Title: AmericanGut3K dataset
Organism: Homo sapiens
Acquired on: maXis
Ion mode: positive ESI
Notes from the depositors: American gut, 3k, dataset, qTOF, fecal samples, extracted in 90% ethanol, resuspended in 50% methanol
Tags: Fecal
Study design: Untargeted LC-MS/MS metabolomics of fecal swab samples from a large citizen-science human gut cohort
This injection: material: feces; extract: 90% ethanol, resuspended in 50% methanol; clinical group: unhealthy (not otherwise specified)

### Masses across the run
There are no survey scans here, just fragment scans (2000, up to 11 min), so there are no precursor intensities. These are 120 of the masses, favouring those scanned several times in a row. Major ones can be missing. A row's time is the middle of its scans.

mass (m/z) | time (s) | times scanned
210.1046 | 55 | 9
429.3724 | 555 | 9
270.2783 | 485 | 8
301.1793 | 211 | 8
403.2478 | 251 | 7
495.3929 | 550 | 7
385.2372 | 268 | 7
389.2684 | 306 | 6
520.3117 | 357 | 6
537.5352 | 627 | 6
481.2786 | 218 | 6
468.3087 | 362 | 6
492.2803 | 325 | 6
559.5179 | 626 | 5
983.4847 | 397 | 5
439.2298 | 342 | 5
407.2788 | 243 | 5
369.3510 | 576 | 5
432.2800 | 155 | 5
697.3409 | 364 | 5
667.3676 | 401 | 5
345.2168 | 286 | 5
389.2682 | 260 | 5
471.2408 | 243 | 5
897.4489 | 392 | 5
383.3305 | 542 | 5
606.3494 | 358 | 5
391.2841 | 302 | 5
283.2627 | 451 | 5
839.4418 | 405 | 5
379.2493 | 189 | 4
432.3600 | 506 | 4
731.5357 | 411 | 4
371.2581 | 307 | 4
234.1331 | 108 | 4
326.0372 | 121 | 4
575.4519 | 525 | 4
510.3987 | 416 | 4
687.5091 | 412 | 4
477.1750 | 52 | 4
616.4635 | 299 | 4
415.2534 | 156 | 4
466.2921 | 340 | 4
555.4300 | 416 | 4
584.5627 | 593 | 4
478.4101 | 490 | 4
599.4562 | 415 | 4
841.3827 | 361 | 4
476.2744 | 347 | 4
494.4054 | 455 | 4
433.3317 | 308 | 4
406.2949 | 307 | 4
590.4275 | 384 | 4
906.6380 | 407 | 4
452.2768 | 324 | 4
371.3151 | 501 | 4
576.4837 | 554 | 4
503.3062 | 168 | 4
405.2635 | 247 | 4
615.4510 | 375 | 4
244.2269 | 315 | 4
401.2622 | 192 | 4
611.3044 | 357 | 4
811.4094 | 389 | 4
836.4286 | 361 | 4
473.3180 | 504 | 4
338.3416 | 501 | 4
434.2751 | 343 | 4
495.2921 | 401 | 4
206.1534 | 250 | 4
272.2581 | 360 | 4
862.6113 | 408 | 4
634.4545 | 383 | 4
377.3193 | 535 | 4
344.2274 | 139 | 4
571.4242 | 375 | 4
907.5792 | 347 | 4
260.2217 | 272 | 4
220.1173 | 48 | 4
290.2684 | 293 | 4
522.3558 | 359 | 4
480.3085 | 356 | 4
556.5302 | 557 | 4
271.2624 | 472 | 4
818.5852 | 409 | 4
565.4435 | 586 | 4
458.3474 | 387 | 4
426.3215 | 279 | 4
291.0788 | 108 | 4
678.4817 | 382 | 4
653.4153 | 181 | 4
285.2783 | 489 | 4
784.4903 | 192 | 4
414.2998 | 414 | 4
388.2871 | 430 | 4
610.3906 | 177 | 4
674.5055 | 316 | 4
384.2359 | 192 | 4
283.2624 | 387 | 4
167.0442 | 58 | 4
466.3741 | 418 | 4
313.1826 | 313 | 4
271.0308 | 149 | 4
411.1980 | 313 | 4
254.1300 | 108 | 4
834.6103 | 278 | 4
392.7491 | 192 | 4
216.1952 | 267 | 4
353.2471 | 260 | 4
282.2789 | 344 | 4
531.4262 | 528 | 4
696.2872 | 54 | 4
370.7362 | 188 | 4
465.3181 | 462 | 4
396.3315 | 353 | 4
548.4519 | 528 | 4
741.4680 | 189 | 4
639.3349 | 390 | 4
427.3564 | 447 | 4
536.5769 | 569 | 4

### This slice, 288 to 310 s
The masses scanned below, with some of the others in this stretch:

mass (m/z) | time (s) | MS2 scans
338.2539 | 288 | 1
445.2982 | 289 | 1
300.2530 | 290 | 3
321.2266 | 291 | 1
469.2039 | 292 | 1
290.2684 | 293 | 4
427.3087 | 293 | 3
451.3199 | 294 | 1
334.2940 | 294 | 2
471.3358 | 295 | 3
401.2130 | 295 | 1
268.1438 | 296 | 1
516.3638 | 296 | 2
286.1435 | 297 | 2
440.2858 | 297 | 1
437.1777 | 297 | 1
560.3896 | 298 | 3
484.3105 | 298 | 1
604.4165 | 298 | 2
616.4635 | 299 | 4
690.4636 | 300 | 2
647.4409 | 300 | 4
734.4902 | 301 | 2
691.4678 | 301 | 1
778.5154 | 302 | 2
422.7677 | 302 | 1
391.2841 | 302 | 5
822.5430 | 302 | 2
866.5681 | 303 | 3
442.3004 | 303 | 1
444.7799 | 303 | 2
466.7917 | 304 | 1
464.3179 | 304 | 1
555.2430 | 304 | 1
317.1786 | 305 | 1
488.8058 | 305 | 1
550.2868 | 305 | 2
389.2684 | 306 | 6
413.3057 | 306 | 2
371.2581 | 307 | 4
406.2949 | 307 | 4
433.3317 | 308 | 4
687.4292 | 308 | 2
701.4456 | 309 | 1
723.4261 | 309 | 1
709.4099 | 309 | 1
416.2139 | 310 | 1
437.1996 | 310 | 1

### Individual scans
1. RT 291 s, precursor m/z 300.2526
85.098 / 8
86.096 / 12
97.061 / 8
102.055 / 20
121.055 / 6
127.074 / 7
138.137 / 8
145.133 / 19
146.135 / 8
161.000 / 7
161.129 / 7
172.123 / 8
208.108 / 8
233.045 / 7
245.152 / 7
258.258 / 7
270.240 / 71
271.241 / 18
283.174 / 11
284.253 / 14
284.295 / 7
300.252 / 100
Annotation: Composition C17H34NO3+; not identified further.

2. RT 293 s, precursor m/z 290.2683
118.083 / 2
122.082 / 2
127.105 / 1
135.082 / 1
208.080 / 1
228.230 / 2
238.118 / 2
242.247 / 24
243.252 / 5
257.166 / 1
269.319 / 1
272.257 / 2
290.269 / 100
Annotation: Composition C16H36NO3+; not identified further. (p = 0.99).
Annotated peaks:
228.230 = C14H30NO+ (C2H6O2 lost)
242.247 = C15H32NO+ (CH4O2 lost)
272.257 = C16H34NO2+ (H2O lost)
290.269 = C16H36NO3+ (precursor)

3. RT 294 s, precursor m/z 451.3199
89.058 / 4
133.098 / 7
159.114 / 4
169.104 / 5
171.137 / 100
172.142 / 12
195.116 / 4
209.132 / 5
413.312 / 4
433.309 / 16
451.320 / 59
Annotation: Ion formula probably C30H43O3+. (p = 0.83).
Annotated peaks:
171.137 = C10H19O2+
195.116 = C15H15+
209.132 = C16H17+
433.309 = C30H41O2+ (H2O lost)
451.320 = C30H43O3+ (precursor)

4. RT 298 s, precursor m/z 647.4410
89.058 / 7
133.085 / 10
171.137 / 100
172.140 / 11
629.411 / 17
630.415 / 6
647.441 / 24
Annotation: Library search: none. Formula: undetermined. Fragments with one fitting formula: 171.137 C10H19O2+, 89.058 C4H9O2+.

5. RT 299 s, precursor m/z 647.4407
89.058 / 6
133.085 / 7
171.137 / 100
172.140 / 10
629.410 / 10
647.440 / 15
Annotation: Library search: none. Formula candidates: C40H59N2O5+, score 0.44. Fragments with one fitting formula: 171.137 C10H19O2+, 89.058 C4H9O2+.

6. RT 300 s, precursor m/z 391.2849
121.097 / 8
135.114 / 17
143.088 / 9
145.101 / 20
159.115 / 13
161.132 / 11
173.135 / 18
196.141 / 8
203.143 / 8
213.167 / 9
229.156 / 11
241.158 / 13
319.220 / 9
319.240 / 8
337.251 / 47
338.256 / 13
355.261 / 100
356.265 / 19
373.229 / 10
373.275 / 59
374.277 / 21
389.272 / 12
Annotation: Composition C24H39O4+; not identified further. A better scan would help confirm this. (p = 0.97).
Possible structures for C24H38O4 [M+H]+ (probability):
3beta,6beta-Dihydroxychol-4-en-24-oic Acid, CC(CCC(=O)O)C1CCC2C3CC(O)C4=CC(O)CCC4(C)C3CCC12C 0.05
3alpha,12beta-Dihydroxy-5beta-chol-9(11)-en-24-oic Acid, CC(CCC(=O)O)C1CCC2C3CCC4CC(O)CCC4(C)C3=CC(O)C12C 0.05
7alpha-hydroxy-3-oxo-5beta-cholan-24-oate, CC(CCC(=O)O)C1CCC2C3C(O)CC4CC(=O)CCC4(C)C3CCC12C 0.04
other 0.86
Annotated peaks:
145.101 = C11H13+
159.115 = C12H15+
161.132 = C12H17+
319.240 = C24H31+
337.251 = C24H33O+ (3 H2O lost)
355.261 = C24H35O2+ (2 H2O lost)

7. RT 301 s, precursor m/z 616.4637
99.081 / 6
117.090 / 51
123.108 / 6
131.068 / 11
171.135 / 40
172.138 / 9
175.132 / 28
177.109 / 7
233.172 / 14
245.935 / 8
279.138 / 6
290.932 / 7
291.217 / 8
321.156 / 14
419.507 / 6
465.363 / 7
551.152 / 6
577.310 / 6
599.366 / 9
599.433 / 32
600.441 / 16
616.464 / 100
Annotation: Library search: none. Formula: undetermined. Neutral losses: NH3 to 599.433. Fragments with one fitting formula: 117.090 C6H13O2+, 99.081 C6H11O+.

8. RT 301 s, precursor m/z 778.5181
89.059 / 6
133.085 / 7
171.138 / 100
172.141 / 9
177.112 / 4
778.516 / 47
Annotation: Likely CCCCCCCC(=O)OCCOCCOCCOCCOCCOCCOCCOCCOCCOCCOCCOCCOCCOCCO (C36H72O16, [M+NH4]+). (p = 0.72). Class: Fatty Acyls.
Possible structures for C36H72O16 [M+NH4]+ (probability):
CCCCCCCC(=O)OCCOCCOCCOCCOCCOCCOCCOCCOCCOCCOCCOCCOCCOCCO 0.72
CCCCC(CC)C(=O)OCCOCCOCCOCCOCCOCCOCCOCCOCCOCCOCCOCCOCCOCCO 0.04
other 0.24
Annotated peaks:
89.059 = C4H9O2+ (*CCOCCO)
133.085 = C6H13O3+ (*CCOCCOCCO)
171.138 = C10H19O2+ (*CCOC(=O)CCCCCCC)
778.516 = C36H76NO16+ (precursor)

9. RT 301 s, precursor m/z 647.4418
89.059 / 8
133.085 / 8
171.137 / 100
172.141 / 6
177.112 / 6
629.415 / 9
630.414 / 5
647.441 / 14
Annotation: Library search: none. Formula: undetermined. Fragments with one fitting formula: 171.137 C10H19O2+, 133.085 C6H13O3+, 89.059 C4H9O2+.

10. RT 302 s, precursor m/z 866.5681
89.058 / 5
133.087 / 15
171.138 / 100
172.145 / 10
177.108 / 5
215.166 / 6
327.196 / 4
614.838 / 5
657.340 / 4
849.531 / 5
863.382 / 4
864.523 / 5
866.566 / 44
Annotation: [M+NH4]+ of C40H80O18; best candidate, uncertain: CCCCCCCC(=O)OCCOCCOCCOCCOCCOCCOCCOCCOCCOCCOCCOCCOCCOCCOCCOCCO. (p = 0.68). Class: Fatty Acyls. A better scan would help confirm this.
Possible structures for C40H80O18 [M+NH4]+ (probability):
CCCCCCCC(=O)OCCOCCOCCOCCOCCOCCOCCOCCOCCOCCOCCOCCOCCOCCOCCOCCO 0.68
other 0.32
Annotated peaks:
171.138 = C10H19O2+
866.566 = C40H84NO18+ (precursor)

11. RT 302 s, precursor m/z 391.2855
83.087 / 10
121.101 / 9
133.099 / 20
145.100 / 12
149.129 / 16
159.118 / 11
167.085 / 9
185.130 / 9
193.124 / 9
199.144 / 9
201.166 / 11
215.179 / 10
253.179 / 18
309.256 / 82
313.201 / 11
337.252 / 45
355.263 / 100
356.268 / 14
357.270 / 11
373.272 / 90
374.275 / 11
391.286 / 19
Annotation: Composition C24H39O4+; not identified further. A better scan would help confirm this.

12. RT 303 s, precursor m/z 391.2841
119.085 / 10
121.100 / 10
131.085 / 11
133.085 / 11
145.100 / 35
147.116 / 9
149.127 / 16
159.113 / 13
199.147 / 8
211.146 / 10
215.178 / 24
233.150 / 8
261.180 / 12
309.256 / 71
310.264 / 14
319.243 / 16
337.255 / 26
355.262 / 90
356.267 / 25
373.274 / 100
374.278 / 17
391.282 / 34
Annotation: [M+H]+ of C24H38O4; best candidate, uncertain: 12-Ketolithocholic acid, CC(CCC(=O)O)C1CCC2C3CCC4CC(O)CCC4(C)C3CC(=O)C12C. (p = 0.58). Class: Steroids and steroid derivatives.
Possible structures for C24H38O4 [M+H]+ (probability):
12-Ketolithocholic acid, CC(CCC(=O)O)C1CCC2C3CCC4CC(O)CCC4(C)C3CC(=O)C12C 0.58
CC(CCC(=O)O)C1CCC2C3CCC4CCCCC4(C)C3C(=O)C(O)C12C 0.07
3beta-Hydroxy-11-oxo-5beta-cholan-24-oic Acid, CC(CCC(=O)O)C1CCC2C3CCC4CC(O)CCC4(C)C3C(=O)CC12C 0.04
3a,7k-chenodeoxy-cholic-acid, CC(CCC(=O)O)C1CCC2C3C(=O)CC4CC(O)CCC4(C)C3CCC12C 0.04
7beta-Hydroxy-12-oxo-5beta-cholan-24-oic Acid, CC(CCC(=O)O)C1CCC2C3C(O)CC4CCCCC4(C)C3CC(=O)C12C 0.04
other 0.23
Annotated peaks:
119.085 = C9H11+
121.100 = C9H13+
131.085 = C10H11+
145.100 = C11H13+
147.116 = C11H15+
199.147 = C15H19+ (C9H20O4 lost)
211.146 = C16H19+
215.178 = C16H23+ (C8H16O4 lost)
309.256 = C23H33+
310.264 = C23H34+•
355.262 = C24H35O2+ (2 H2O lost)
391.282 = C24H39O4+ (precursor)

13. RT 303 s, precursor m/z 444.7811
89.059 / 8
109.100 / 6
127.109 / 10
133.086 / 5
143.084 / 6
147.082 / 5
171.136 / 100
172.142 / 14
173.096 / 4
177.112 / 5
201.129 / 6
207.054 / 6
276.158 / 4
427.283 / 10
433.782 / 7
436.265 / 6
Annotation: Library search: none. Formula: undetermined. Fragments with one fitting formula: 143.084 C11H11+, 109.100 C8H13+, 89.059 C4H9O2+.

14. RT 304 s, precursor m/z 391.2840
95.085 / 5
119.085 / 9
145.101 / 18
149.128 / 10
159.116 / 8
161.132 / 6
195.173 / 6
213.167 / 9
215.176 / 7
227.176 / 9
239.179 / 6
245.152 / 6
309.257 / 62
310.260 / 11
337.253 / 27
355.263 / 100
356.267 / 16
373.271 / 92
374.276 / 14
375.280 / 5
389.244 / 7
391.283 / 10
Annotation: [M+H]+ of C24H38O4; best candidate, uncertain: 12-Ketolithocholic acid, CC(CCC(=O)O)C1CCC2C3CCC4CC(O)CCC4(C)C3CC(=O)C12C.

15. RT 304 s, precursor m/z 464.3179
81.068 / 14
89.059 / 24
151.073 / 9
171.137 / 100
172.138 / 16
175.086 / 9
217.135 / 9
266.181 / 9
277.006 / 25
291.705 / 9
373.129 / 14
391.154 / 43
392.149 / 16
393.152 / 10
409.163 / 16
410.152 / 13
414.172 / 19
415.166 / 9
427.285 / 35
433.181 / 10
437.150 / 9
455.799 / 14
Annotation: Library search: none. Formula: undetermined. Fragments with one fitting formula: 171.137 C10H19O2+, 89.059 C4H9O2+. Often a marker: 89.059 (polyethylene glycol unit); isomers are possible.

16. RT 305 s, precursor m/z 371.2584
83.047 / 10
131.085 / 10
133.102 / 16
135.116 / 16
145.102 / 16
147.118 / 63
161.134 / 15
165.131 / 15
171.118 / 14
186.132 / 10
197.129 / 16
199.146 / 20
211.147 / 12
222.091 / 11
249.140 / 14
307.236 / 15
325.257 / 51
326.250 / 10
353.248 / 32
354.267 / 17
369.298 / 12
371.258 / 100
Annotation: Composition C24H35O3+; not identified further.

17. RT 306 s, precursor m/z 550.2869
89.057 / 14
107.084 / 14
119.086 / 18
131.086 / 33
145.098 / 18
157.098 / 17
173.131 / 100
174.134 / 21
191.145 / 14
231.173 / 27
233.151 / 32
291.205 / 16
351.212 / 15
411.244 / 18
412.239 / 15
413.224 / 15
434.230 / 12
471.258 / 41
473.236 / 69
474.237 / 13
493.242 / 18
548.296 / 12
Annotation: Ion formula probably C25H44NO12+. A better scan would help confirm this.

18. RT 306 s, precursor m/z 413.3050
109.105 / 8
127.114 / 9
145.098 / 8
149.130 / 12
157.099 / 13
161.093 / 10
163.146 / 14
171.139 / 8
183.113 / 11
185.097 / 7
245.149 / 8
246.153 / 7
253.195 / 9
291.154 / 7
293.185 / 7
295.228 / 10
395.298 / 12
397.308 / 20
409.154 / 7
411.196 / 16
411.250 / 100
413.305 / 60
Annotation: Ion formula probably C27H41O3+. Much of the strong signal is not assigned to this ion.

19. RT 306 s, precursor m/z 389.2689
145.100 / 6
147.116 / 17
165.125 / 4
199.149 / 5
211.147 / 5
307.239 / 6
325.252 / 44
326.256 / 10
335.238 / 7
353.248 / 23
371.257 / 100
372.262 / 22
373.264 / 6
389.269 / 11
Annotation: Tentatively 3,12-Diketocholanic acid, CC(CCC(=O)O)C1CCC2C3CCC4CC(=O)CCC4(C)C3CC(=O)C12C or a related isomer (C24H36O4, [M+H]+). (p = 0.51). Class: Steroids and steroid derivatives.
Possible structures for C24H36O4 [M+H]+ (probability):
3,12-Diketocholanic acid, CC(CCC(=O)O)C1CCC2C3CCC4CC(=O)CCC4(C)C3CC(=O)C12C 0.32
7,12-Dioxo-5beta-cholan-24-oic acid, CC(CCC(=O)O)C1CCC2C3C(=O)CC4CCCCC4(C)C3CC(=O)C12C 0.05
other 0.63
Annotated peaks:
145.100 = C11H13+
147.116 = C11H15+
211.147 = C16H19+ (C8H18O4 lost)
307.239 = C23H31+
325.252 = C23H33O+ (CH2O2 + H2O lost)
371.257 = C24H35O3+ (H2O lost)
389.269 = C24H37O4+ (precursor)

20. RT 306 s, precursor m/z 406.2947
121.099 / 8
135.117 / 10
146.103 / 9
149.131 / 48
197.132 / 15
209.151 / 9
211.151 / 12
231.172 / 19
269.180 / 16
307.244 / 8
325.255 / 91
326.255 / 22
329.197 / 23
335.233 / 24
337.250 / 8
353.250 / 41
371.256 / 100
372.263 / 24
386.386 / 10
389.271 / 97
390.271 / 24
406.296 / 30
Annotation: Appears at about the same time as scan 19, and the two masses fit one molecule, C24H36O4, as [M+H]+ there and [M+NH4]+ here. The ion is then C24H40NO4+.

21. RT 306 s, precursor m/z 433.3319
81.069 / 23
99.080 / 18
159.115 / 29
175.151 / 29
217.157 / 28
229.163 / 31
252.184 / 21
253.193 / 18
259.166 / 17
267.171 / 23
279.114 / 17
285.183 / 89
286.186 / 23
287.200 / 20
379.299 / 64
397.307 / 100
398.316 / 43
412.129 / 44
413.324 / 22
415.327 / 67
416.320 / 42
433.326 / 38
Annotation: Ion formula probably C27H45O4+. Much of the strong signal is not assigned to this ion.

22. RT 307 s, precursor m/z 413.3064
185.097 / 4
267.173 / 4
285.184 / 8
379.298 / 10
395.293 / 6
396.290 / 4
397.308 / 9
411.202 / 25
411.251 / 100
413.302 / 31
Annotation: Ion formula probably C27H41O3+. A better scan would help confirm this. Much of the strong signal is not assigned to this ion.

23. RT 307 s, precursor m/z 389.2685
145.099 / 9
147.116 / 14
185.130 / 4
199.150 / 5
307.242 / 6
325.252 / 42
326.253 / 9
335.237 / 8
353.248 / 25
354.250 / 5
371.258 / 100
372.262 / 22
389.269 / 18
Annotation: Composition C24H37O4+; not identified further. A better scan would help confirm this.

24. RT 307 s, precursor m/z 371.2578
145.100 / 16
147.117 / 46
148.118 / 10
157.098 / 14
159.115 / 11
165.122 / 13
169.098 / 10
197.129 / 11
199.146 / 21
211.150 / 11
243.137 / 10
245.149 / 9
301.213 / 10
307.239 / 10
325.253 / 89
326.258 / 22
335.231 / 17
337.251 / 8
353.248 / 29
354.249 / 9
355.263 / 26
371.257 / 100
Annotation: Comes out with scan 19, and together they fit one molecule, C24H36O4, as [M+H]+ there and [M+H-H2O]+ here. The ion is then C24H35O3+.

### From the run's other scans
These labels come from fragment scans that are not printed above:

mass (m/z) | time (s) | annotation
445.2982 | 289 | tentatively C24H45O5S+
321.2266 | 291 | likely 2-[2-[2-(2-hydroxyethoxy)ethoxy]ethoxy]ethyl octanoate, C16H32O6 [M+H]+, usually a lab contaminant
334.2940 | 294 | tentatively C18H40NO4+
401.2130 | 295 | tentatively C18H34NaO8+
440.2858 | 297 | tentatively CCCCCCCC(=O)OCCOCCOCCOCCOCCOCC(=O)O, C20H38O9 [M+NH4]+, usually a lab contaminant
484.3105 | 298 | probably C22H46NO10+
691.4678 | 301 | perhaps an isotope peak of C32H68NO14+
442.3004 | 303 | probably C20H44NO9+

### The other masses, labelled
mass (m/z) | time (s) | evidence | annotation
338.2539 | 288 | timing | probably [M+NH4]+ of the molecule that gives 321.2266 (C16H32O6), usually a lab contaminant
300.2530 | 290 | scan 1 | probably C17H34NO3+
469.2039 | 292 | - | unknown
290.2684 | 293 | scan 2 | C16H36NO3+
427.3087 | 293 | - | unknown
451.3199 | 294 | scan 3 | tentatively C30H43O3+
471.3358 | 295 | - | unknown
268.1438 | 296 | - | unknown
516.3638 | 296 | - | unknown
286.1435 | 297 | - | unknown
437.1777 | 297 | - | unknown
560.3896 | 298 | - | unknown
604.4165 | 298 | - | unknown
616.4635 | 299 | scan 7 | unknown
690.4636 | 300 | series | probably a PEG-type polymer or detergent, in a series 44.026 Da apart in neutral mass
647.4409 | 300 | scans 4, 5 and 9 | unknown
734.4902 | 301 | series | probably a PEG-type polymer or detergent, in a series 44.026 Da apart in neutral mass
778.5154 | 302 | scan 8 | likely CCCCCCCC(=O)OCCOCCOCCOCCOCCOCCOCCOCCOCCOCCOCCOCCOCCOCCO, C36H72O16 [M+NH4]+, usually a lab contaminant
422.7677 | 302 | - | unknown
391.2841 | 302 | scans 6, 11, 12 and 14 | tentatively 12-Ketolithocholic acid, C24H38O4 [M+H]+
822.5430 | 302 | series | probably a PEG-type polymer or detergent, in a series 44.026 Da apart in neutral mass
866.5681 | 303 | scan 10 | tentatively CCCCCCCC(=O)OCCOCCOCCOCCOCCOCCOCCOCCOCCOCCOCCOCCOCCOCCOCCOCCO, C40H80O18 [M+NH4]+, usually a lab contaminant
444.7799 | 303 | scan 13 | unknown
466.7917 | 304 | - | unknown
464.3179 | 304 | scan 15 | unknown
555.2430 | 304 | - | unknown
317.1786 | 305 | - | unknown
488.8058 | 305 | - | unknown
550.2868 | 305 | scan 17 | tentatively C25H44NO12+
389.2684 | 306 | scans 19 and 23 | tentatively 3,12-Diketocholanic acid or an isomer, C24H36O4 [M+H]+
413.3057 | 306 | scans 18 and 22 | tentatively C27H41O3+ (the spectrum may be mixed)
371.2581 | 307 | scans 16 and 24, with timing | probably [M+H-H2O]+ of the molecule that gives 389.2684 (tentatively 3,12-Diketocholanic acid or an isomer)
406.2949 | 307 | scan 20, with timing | probably [M+NH4]+ of the molecule that gives 389.2684 (tentatively 3,12-Diketocholanic acid or an isomer)
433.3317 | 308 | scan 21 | tentatively C27H45O4+ (the spectrum may be mixed)
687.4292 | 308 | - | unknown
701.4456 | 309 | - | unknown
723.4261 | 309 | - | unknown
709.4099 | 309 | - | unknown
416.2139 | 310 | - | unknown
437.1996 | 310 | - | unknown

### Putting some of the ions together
- At 291 s, 2 masses probably come from one molecule, likely 2-[2-[2-(2-hydroxyethoxy)ethoxy]ethoxy]ethyl octanoate (C16H32O6), usually a lab contaminant: 321.2266 [M+H]+ and 338.2539 [M+NH4]+.
- At 306 s, 3 masses probably come from one molecule, tentatively 3,12-Diketocholanic acid or an isomer (C24H36O4): 389.2684 [M+H]+, 406.2949 [M+NH4]+ and 371.2581 [M+H-H2O]+.